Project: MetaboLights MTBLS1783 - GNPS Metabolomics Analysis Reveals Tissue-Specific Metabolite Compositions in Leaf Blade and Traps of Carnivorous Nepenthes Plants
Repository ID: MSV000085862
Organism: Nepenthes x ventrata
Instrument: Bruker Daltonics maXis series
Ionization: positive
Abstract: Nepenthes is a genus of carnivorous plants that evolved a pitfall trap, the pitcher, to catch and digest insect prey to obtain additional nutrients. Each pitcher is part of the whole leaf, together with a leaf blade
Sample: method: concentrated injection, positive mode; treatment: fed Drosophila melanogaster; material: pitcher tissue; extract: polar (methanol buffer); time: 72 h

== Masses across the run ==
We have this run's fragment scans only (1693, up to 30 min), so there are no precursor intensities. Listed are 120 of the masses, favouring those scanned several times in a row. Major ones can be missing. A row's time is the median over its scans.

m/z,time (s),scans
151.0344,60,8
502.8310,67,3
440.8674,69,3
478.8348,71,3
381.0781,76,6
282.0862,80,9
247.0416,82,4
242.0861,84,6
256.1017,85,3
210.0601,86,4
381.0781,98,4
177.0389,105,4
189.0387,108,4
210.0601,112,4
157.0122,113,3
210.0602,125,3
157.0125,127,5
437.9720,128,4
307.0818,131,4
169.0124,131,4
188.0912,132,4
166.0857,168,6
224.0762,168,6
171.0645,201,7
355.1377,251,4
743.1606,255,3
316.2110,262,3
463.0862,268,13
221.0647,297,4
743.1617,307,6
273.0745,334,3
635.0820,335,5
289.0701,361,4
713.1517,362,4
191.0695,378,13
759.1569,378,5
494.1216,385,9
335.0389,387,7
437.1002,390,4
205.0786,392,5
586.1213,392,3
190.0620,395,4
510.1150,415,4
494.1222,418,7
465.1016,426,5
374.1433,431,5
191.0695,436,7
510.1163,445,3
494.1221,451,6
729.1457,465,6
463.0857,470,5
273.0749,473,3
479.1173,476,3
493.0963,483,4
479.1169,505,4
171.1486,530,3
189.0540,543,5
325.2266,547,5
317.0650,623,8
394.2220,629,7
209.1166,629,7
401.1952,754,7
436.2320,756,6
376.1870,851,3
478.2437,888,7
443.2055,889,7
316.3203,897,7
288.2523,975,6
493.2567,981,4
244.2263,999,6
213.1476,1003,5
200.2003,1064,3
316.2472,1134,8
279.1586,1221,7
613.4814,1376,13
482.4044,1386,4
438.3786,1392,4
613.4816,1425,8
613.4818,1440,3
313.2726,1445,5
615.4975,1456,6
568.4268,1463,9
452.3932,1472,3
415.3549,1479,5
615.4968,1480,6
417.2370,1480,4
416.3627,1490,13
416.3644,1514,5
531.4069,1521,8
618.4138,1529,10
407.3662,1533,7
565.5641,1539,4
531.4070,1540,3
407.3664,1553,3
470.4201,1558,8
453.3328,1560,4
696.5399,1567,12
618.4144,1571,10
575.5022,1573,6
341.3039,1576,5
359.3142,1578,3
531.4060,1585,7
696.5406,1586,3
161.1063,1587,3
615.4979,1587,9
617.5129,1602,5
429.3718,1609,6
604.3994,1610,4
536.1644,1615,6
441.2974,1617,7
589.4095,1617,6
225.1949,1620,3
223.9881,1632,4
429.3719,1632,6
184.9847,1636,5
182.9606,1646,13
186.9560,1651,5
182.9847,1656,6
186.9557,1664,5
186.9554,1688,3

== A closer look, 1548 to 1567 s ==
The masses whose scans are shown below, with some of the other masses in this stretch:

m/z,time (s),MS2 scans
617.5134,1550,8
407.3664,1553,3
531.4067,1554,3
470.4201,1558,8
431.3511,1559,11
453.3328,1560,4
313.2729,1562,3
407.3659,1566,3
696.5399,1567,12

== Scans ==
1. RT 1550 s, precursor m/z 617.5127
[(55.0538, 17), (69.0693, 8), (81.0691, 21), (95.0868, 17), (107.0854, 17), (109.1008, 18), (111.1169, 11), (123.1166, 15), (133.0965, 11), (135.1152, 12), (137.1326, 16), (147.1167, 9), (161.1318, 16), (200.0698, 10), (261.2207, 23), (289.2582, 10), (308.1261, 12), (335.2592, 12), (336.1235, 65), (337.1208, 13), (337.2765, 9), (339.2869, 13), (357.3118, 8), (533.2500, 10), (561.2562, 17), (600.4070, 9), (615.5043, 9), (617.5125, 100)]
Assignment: Best ion formula, uncertain: C39H69O5+.

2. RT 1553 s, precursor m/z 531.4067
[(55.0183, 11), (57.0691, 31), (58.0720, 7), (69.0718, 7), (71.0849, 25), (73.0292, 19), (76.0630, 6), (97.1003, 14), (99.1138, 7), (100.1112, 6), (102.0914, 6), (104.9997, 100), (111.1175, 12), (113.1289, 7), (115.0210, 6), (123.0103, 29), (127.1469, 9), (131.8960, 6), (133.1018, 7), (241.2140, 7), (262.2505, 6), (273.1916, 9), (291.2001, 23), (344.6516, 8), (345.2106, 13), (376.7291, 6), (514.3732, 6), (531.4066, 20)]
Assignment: [M+H]+ of C30H58O5S; probably CCCCCCCCCCCCOC(=O)CCSCCC(=O)OCCCCCCC(O)CCCCC or a near isomer. Likely class: Carboxylic acids and derivatives.
Structure candidates for C30H58O5S [M+H]+, most likely first:
  CCCCCCCCCCCCOC(=O)CCSCCC(=O)OCCCCCCC(O)CCCCC (0.20)
  Didodecyl 3,3'-sulphinylbispropionate, CCCCCCCCCCCCOC(=O)CC[S+]([O-])CCC(=O)OCCCCCCCCCCCC (0.18)
  something else (0.62)
Fragment ions:
  55.0183 C3H3O+
  57.0691 C4H9+
  71.0849 C5H11+
  73.0292 C3H5O2+
  97.1003 C7H13+
  104.9997 C3H5O2S+
  111.1175 C8H15+
  115.0210 C5H7OS+
  123.0103 C3H7O3S+
  127.1469 C9H19+
  133.1018 C10H13+
  531.4066 precursor

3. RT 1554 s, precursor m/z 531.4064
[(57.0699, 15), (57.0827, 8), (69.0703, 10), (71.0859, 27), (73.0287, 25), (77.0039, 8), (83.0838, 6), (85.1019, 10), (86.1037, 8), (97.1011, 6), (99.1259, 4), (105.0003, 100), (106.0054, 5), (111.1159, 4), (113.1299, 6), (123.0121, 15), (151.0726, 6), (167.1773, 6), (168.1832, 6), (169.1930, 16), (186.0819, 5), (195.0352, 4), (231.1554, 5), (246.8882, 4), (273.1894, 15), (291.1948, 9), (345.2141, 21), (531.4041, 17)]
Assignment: C30H59O5S+; most likely C30H58O5S as [M+H]+. No structure assigned. This scan alone may not settle the call.
Structure candidates for C30H58O5S [M+H]+, most likely first:
  Didodecyl 3,3'-sulphinylbispropionate, CCCCCCCCCCCCOC(=O)CC[S+]([O-])CCC(=O)OCCCCCCCCCCCC (0.19)
  CCCCCCCCCCCCOC(=O)CCSCCC(=O)OCCCCCCC(O)CCCCC (0.15)
  CCCCCCCCCCCCOC(=O)CCSCC(O)C(=O)OCCCCCCCCCCCC (0.05)
  something else (0.61)
Fragment ions:
  57.0699 C4H9+
  69.0703 C5H9+
  71.0859 C5H11+
  73.0287 C3H5O2+
  85.1019 C6H13+
  97.1011 C7H13+
  105.0003 C3H5O2S+
  111.1159 C8H15+
  291.1948 C18H27O3+
  531.4041 precursor

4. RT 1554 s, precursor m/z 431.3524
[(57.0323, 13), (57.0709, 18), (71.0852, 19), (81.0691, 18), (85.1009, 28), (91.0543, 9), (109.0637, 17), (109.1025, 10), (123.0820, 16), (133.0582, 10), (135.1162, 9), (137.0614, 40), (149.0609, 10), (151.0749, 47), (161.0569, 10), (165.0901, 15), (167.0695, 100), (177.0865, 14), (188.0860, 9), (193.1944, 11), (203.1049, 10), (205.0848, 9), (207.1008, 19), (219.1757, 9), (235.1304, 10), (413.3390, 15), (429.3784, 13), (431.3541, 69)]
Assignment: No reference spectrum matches. No formula scored well. By mass alone: 135.1162 C10H15+, 91.0543 C7H7+, 85.1009 C6H13+, 81.0691 C6H9+, 71.0852 C5H11+.

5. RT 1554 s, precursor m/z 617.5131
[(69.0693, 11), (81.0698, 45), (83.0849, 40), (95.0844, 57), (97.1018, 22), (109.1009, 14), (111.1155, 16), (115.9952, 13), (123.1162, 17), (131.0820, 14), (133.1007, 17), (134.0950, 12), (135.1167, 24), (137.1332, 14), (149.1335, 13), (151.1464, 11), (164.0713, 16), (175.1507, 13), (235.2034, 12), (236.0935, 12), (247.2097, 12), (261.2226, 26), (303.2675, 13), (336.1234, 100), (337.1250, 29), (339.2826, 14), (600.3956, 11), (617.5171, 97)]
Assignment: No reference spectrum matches. No formula scored well. By mass alone: 135.1167 C10H15+, 133.1007 C10H13+, 123.1162 C9H15+, 109.1009 C8H13+, 83.0849 C6H11+, 81.0698 C6H9+, 69.0693 C5H9+.

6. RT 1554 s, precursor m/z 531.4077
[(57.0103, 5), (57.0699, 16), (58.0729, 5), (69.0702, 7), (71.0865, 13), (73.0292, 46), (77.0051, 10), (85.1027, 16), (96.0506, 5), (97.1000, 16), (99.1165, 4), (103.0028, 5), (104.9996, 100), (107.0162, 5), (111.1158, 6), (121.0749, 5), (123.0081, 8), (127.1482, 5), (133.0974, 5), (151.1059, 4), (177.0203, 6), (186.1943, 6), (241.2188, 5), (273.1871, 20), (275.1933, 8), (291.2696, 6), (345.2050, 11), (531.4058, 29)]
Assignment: C30H59O5S+; most likely C30H58O5S as [M+H]+. No structure assigned. This scan alone may not settle the call.
Structure candidates for C30H58O5S [M+H]+, most likely first:
  Didodecyl 3,3'-sulphinylbispropionate, CCCCCCCCCCCCOC(=O)CC[S+]([O-])CCC(=O)OCCCCCCCCCCCC (0.16)
  CCCCCCCCCCCCOC(=O)CCSCC(O)C(=O)OCCCCCCCCCCCC (0.03)
  something else (0.81)
Fragment ions:
  57.0699 C4H9+
  69.0702 C5H9+
  73.0292 C3H5O2+
  77.0051 C2H5OS+
  97.1000 C7H13+
  99.1165 C7H15+
  103.0028 C3H3O4+
  104.9996 C3H5O2S+
  107.0162 C3H7O2S+
  111.1158 C8H15+
  127.1482 C9H19+
  177.0203 C6H9O4S+
  273.1871 C15H29O2S+
  531.4058 precursor

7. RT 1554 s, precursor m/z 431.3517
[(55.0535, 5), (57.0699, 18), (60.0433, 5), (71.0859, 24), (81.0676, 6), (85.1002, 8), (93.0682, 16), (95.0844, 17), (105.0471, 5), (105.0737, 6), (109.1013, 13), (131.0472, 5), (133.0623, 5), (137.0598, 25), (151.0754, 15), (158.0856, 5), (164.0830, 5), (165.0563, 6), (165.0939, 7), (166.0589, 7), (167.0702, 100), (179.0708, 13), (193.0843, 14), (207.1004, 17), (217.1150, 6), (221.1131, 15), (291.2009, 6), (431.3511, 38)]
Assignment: Best ion formula, uncertain: C28H47O3+.
Structure candidates for C28H46O3 [M+H]+, most likely first:
  CC(=CCC1=C(O)C(C)=C(C)C(=O)C1=O)CCCC(C)CCCC(C)CCCC(C)C (0.09)
  CC1=C(C)C2=C(CCC(C)(CCCC(C)CCCC(C)CCCC(C)C)O2)C(=O)C1=O (0.07)
  COC1=C(CC=C(C)CCCC(C)CCCC(C)CCCC(C)C)C(=O)C(C)=CC1=O (0.04)
  Cc1c(O)cc2c(c1C)OC(C)(CCCC(C)CCCC(C)CCCC(C)C)CC2=O (0.03)
  something else (0.77)
Fragment ions:
  55.0535 C4H7+
  57.0699 C4H9+
  71.0859 C5H11+
  85.1002 C6H13+
  95.0844 C7H11+
  109.1013 C8H13+
  137.0598 C8H9O2+
  151.0754 C9H11O2+
  167.0702 C9H11O3+
  207.1004 C12H15O3+
  431.3511 precursor

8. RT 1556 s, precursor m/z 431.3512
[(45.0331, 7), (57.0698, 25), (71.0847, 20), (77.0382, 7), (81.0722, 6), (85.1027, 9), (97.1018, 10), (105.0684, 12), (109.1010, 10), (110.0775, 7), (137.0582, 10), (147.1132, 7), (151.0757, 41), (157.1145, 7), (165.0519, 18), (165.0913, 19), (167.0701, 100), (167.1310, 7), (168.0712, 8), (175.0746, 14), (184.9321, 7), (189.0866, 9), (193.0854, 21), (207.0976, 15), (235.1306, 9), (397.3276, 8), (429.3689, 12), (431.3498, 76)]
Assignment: Best ion formula, uncertain: C28H47O3+.
Fragment ions:
  45.0331 C2H5O+
  57.0698 C4H9+
  71.0847 C5H11+
  77.0382 C6H5+
  97.1018 C7H13+
  109.1010 C8H13+
  151.0757 C9H11O2+
  165.0913 C10H13O2+
  167.0701 C9H11O3+
  175.0746 C11H11O2+
  193.0854 C11H13O3+
  431.3498 precursor

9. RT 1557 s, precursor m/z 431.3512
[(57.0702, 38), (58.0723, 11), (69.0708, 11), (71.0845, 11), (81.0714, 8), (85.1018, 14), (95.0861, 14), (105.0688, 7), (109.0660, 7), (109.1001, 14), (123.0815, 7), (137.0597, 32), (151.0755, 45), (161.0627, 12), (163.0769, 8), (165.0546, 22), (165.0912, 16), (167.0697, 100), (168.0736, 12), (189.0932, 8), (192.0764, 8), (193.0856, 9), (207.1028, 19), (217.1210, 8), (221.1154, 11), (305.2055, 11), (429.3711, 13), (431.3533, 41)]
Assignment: Best ion formula, uncertain: C28H47O3+. This scan alone may not settle the call.
Fragment ions:
  57.0702 C4H9+
  71.0845 C5H11+
  85.1018 C6H13+
  95.0861 C7H11+
  105.0688 C8H9+
  109.1001 C8H13+
  137.0597 C8H9O2+
  151.0755 C9H11O2+
  165.0546 C9H9O3+
  165.0912 C10H13O2+
  167.0697 C9H11O3+
  193.0856 C11H13O3+
  217.1210 C14H17O2+
  431.3533 precursor

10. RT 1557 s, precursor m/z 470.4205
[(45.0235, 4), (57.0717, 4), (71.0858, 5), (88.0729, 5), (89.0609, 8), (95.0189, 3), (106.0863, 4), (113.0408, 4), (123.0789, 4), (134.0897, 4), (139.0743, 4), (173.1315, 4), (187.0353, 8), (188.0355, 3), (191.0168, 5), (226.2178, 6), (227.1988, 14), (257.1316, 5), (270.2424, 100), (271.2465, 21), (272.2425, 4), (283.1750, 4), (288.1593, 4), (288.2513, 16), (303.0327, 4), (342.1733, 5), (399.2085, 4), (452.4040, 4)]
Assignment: The ion is C28H56NO4+. This scan alone may not settle the call.
Structure candidates for C28H55NO4 [M+H]+, most likely first:
  2-[dodecanoyl(2-hydroxyethyl)amino]ethyl dodecanoate, CCCCCCCCCCCC(=O)OCCN(CCO)C(=O)CCCCCCCCCCC (0.12)
  something else (0.88)
Fragment ions:
  71.0858 C5H11+
  139.0743 C8H11O2+
  173.1315 C13H17+
  270.2424 C16H32NO2+
  288.2513 C16H34NO3+

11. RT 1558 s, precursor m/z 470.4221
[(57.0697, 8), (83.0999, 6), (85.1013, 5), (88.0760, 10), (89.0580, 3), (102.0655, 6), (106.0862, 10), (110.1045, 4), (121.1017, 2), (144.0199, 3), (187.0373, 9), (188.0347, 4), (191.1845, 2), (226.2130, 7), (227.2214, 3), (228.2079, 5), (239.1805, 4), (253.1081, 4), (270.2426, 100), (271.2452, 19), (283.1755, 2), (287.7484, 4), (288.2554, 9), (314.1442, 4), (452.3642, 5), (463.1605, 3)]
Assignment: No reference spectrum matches. No formula scored well. By mass alone: 106.0862 C4H12NO2+, 102.0655 C3H8N3O+, 88.0760 C4H10NO+, 57.0697 C4H9+.

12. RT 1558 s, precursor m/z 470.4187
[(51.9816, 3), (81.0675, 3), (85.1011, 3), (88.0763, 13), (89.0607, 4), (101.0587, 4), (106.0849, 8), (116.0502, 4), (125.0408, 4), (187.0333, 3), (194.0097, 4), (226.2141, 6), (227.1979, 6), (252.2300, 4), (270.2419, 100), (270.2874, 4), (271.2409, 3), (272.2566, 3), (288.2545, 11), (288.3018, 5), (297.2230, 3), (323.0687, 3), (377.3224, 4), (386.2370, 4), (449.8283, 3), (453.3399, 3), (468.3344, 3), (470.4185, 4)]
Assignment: The ion is C28H56NO4+. This scan alone may not settle the call.
Structure candidates for C28H55NO4 [M+H]+, most likely first:
  2-[dodecanoyl(2-hydroxyethyl)amino]ethyl dodecanoate, CCCCCCCCCCCC(=O)OCCN(CCO)C(=O)CCCCCCCCCCC (0.15)
  something else (0.85)
Fragment ions:
  88.0763 C4H10NO+
  101.0587 C5H9O2+
  270.2419 C16H32NO2+
  470.4185 precursor

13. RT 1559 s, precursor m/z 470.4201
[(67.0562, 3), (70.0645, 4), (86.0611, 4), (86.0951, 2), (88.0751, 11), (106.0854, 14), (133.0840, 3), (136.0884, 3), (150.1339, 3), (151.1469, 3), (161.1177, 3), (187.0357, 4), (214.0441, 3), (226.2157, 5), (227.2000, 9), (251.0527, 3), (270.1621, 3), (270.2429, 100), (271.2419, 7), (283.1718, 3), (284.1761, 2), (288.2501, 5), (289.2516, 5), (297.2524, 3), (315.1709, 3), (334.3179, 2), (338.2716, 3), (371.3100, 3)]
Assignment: The ion is C28H56NO4+. This scan alone may not settle the call.
Fragment ions:
  88.0751 C4H10NO+
  106.0854 C4H12NO2+
  226.2157 C14H28NO+
  227.2000 C14H27O2+
  270.2429 C16H32NO2+

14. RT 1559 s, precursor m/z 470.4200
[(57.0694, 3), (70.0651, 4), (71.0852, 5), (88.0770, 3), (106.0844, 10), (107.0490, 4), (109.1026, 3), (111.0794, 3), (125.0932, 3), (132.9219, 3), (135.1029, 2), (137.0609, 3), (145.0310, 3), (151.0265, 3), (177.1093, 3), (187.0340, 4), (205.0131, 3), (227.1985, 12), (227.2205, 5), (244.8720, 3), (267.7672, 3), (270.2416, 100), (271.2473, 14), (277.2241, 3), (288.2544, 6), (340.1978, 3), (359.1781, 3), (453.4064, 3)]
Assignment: The ion is C28H56NO4+. This scan alone may not settle the call.
Structure candidates for C28H55NO4 [M+H]+, most likely first:
  2-[dodecanoyl(2-hydroxyethyl)amino]ethyl dodecanoate, CCCCCCCCCCCC(=O)OCCN(CCO)C(=O)CCCCCCCCCCC (0.12)
  something else (0.88)
Fragment ions:
  71.0852 C5H11+
  270.2416 C16H32NO2+

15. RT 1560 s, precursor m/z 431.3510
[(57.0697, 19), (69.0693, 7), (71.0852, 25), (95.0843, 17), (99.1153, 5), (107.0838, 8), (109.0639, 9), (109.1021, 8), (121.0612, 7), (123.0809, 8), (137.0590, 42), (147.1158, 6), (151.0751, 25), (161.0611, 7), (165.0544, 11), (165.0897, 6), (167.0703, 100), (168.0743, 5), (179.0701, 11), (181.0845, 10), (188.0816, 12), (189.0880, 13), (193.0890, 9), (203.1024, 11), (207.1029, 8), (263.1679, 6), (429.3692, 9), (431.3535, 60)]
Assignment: Best ion formula, uncertain: C28H47O3+.
Structure candidates for C28H46O3 [M+H]+, most likely first:
  CC(=CCC1=C(O)C(C)=C(C)C(=O)C1=O)CCCC(C)CCCC(C)CCCC(C)C (0.09)
  CC1=C(C)C2=C(CCC(C)(CCCC(C)CCCC(C)CCCC(C)C)O2)C(=O)C1=O (0.07)
  COC1=C(CC=C(C)CCCC(C)CCCC(C)CCCC(C)C)C(=O)C(C)=CC1=O (0.04)
  Cc1c(O)cc2c(c1C)OC(C)(CCCC(C)CCCC(C)CCCC(C)C)CC2=O (0.03)
  something else (0.77)
Fragment ions:
  57.0697 C4H9+
  69.0693 C5H9+
  71.0852 C5H11+
  109.0639 C7H9O+
  123.0809 C8H11O+
  137.0590 C8H9O2+
  147.1158 C11H15+
  151.0751 C9H11O2+
  165.0544 C9H9O3+
  165.0897 C10H13O2+
  167.0703 C9H11O3+
  179.0701 C10H11O3+
  181.0845 C10H13O3+
  431.3535 precursor

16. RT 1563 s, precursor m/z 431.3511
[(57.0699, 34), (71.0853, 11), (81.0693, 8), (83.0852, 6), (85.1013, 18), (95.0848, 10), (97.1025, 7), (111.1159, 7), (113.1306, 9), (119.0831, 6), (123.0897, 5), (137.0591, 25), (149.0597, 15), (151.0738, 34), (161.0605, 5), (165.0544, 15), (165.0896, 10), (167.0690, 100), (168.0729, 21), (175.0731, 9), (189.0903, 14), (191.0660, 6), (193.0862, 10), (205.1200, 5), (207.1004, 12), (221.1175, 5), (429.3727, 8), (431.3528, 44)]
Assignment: Best ion formula, uncertain: C28H47O3+.
Structure candidates for C28H46O3 [M+H]+, most likely first:
  CC(=CCC1=C(O)C(C)=C(C)C(=O)C1=O)CCCC(C)CCCC(C)CCCC(C)C (0.09)
  CC1=C(C)C2=C(CCC(C)(CCCC(C)CCCC(C)CCCC(C)C)O2)C(=O)C1=O (0.07)
  COC1=C(CC=C(C)CCCC(C)CCCC(C)CCCC(C)C)C(=O)C(C)=CC1=O (0.04)
  Cc1c(O)cc2c(c1C)OC(C)(CCCC(C)CCCC(C)CCCC(C)C)CC2=O (0.03)
  something else (0.77)
Fragment ions:
  57.0699 C4H9+
  71.0853 C5H11+
  81.0693 C6H9+
  83.0852 C6H11+
  85.1013 C6H13+
  95.0848 C7H11+
  111.1159 C8H15+
  137.0591 C8H9O2+
  149.0597 C9H9O2+
  165.0544 C9H9O3+
  165.0896 C10H13O2+
  167.0690 C9H11O3+
  189.0903 C12H13O2+
  193.0862 C11H13O3+
  207.1004 C12H15O3+
  221.1175 C13H17O3+
  431.3528 precursor

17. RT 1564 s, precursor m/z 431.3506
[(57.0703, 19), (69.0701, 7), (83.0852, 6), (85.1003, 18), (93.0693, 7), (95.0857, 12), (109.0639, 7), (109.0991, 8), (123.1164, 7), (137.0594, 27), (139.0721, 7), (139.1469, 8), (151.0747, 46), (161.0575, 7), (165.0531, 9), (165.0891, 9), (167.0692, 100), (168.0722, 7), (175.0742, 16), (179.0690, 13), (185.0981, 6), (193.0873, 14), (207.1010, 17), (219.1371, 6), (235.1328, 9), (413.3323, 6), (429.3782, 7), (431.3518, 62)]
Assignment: Best ion formula, uncertain: C28H47O3+.
Structure candidates for C28H46O3 [M+H]+, most likely first:
  CC(=CCC1=C(O)C(C)=C(C)C(=O)C1=O)CCCC(C)CCCC(C)CCCC(C)C (0.09)
  CC1=C(C)C2=C(CCC(C)(CCCC(C)CCCC(C)CCCC(C)C)O2)C(=O)C1=O (0.07)
  COC1=C(CC=C(C)CCCC(C)CCCC(C)CCCC(C)C)C(=O)C(C)=CC1=O (0.04)
  Cc1c(O)cc2c(c1C)OC(C)(CCCC(C)CCCC(C)CCCC(C)C)CC2=O (0.03)
  something else (0.77)
Fragment ions:
  57.0703 C4H9+
  69.0701 C5H9+
  83.0852 C6H11+
  85.1003 C6H13+
  93.0693 C7H9+
  95.0857 C7H11+
  109.0639 C7H9O+
  123.1164 C9H15+
  137.0594 C8H9O2+
  139.1469 C10H19+
  151.0747 C9H11O2+
  167.0692 C9H11O3+
  175.0742 C11H11O2+
  179.0690 C10H11O3+
  207.1010 C12H15O3+
  219.1371 C14H19O2+
  235.1328 C14H19O3+
  431.3518 precursor

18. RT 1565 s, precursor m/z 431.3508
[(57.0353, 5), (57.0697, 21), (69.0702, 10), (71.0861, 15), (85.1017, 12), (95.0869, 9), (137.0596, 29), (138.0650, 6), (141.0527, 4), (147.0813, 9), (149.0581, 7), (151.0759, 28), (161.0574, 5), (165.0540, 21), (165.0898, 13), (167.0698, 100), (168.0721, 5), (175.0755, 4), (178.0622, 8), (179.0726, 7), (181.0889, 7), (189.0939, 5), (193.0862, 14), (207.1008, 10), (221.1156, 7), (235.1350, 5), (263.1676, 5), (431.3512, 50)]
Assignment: C28H47O3+; most likely C28H46O3 as [M+H]+. No structure assigned.
Structure candidates for C28H46O3 [M+H]+, most likely first:
  CC(=CCC1=C(O)C(C)=C(C)C(=O)C1=O)CCCC(C)CCCC(C)CCCC(C)C (0.25)
  CC1=C(C)C2=C(CCC(C)(CCCC(C)CCCC(C)CCCC(C)C)O2)C(=O)C1=O (0.19)
  2-hexadecyl-2,7,8-trimethyl-3,4-dihydrochromene-5,6-dione, CCCCCCCCCCCCCCCCC1(C)CCC2=C(O1)C(C)=C(C)C(=O)C2=O (0.03)
  something else (0.53)
Fragment ions:
  57.0697 C4H9+
  69.0702 C5H9+
  71.0861 C5H11+
  85.1017 C6H13+
  137.0596 C8H9O2+
  151.0759 C9H11O2+
  165.0540 C9H9O3+
  165.0898 C10H13O2+
  167.0698 C9H11O3+
  175.0755 C11H11O2+
  193.0862 C11H13O3+
  207.1008 C12H15O3+
  431.3512 precursor

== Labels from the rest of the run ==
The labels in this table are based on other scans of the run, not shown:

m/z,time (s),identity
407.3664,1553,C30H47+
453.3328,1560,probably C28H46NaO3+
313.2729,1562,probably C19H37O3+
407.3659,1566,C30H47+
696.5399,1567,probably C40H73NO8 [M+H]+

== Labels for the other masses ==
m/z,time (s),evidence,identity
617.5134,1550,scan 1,tentatively C39H69O5+
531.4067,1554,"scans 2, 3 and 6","likely CCCCCCCCCCCCOC(=O)CCSCCC(=O)OCCCCCCC(O)CCCCC or an isomer, C30H58O5S [M+H]+, usually a lab contaminant"
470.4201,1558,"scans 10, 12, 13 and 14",probably C28H56NO4+
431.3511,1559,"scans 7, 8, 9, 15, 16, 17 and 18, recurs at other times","probably C28H46O3 [M+H]+ (perhaps background, or a peak's tail)"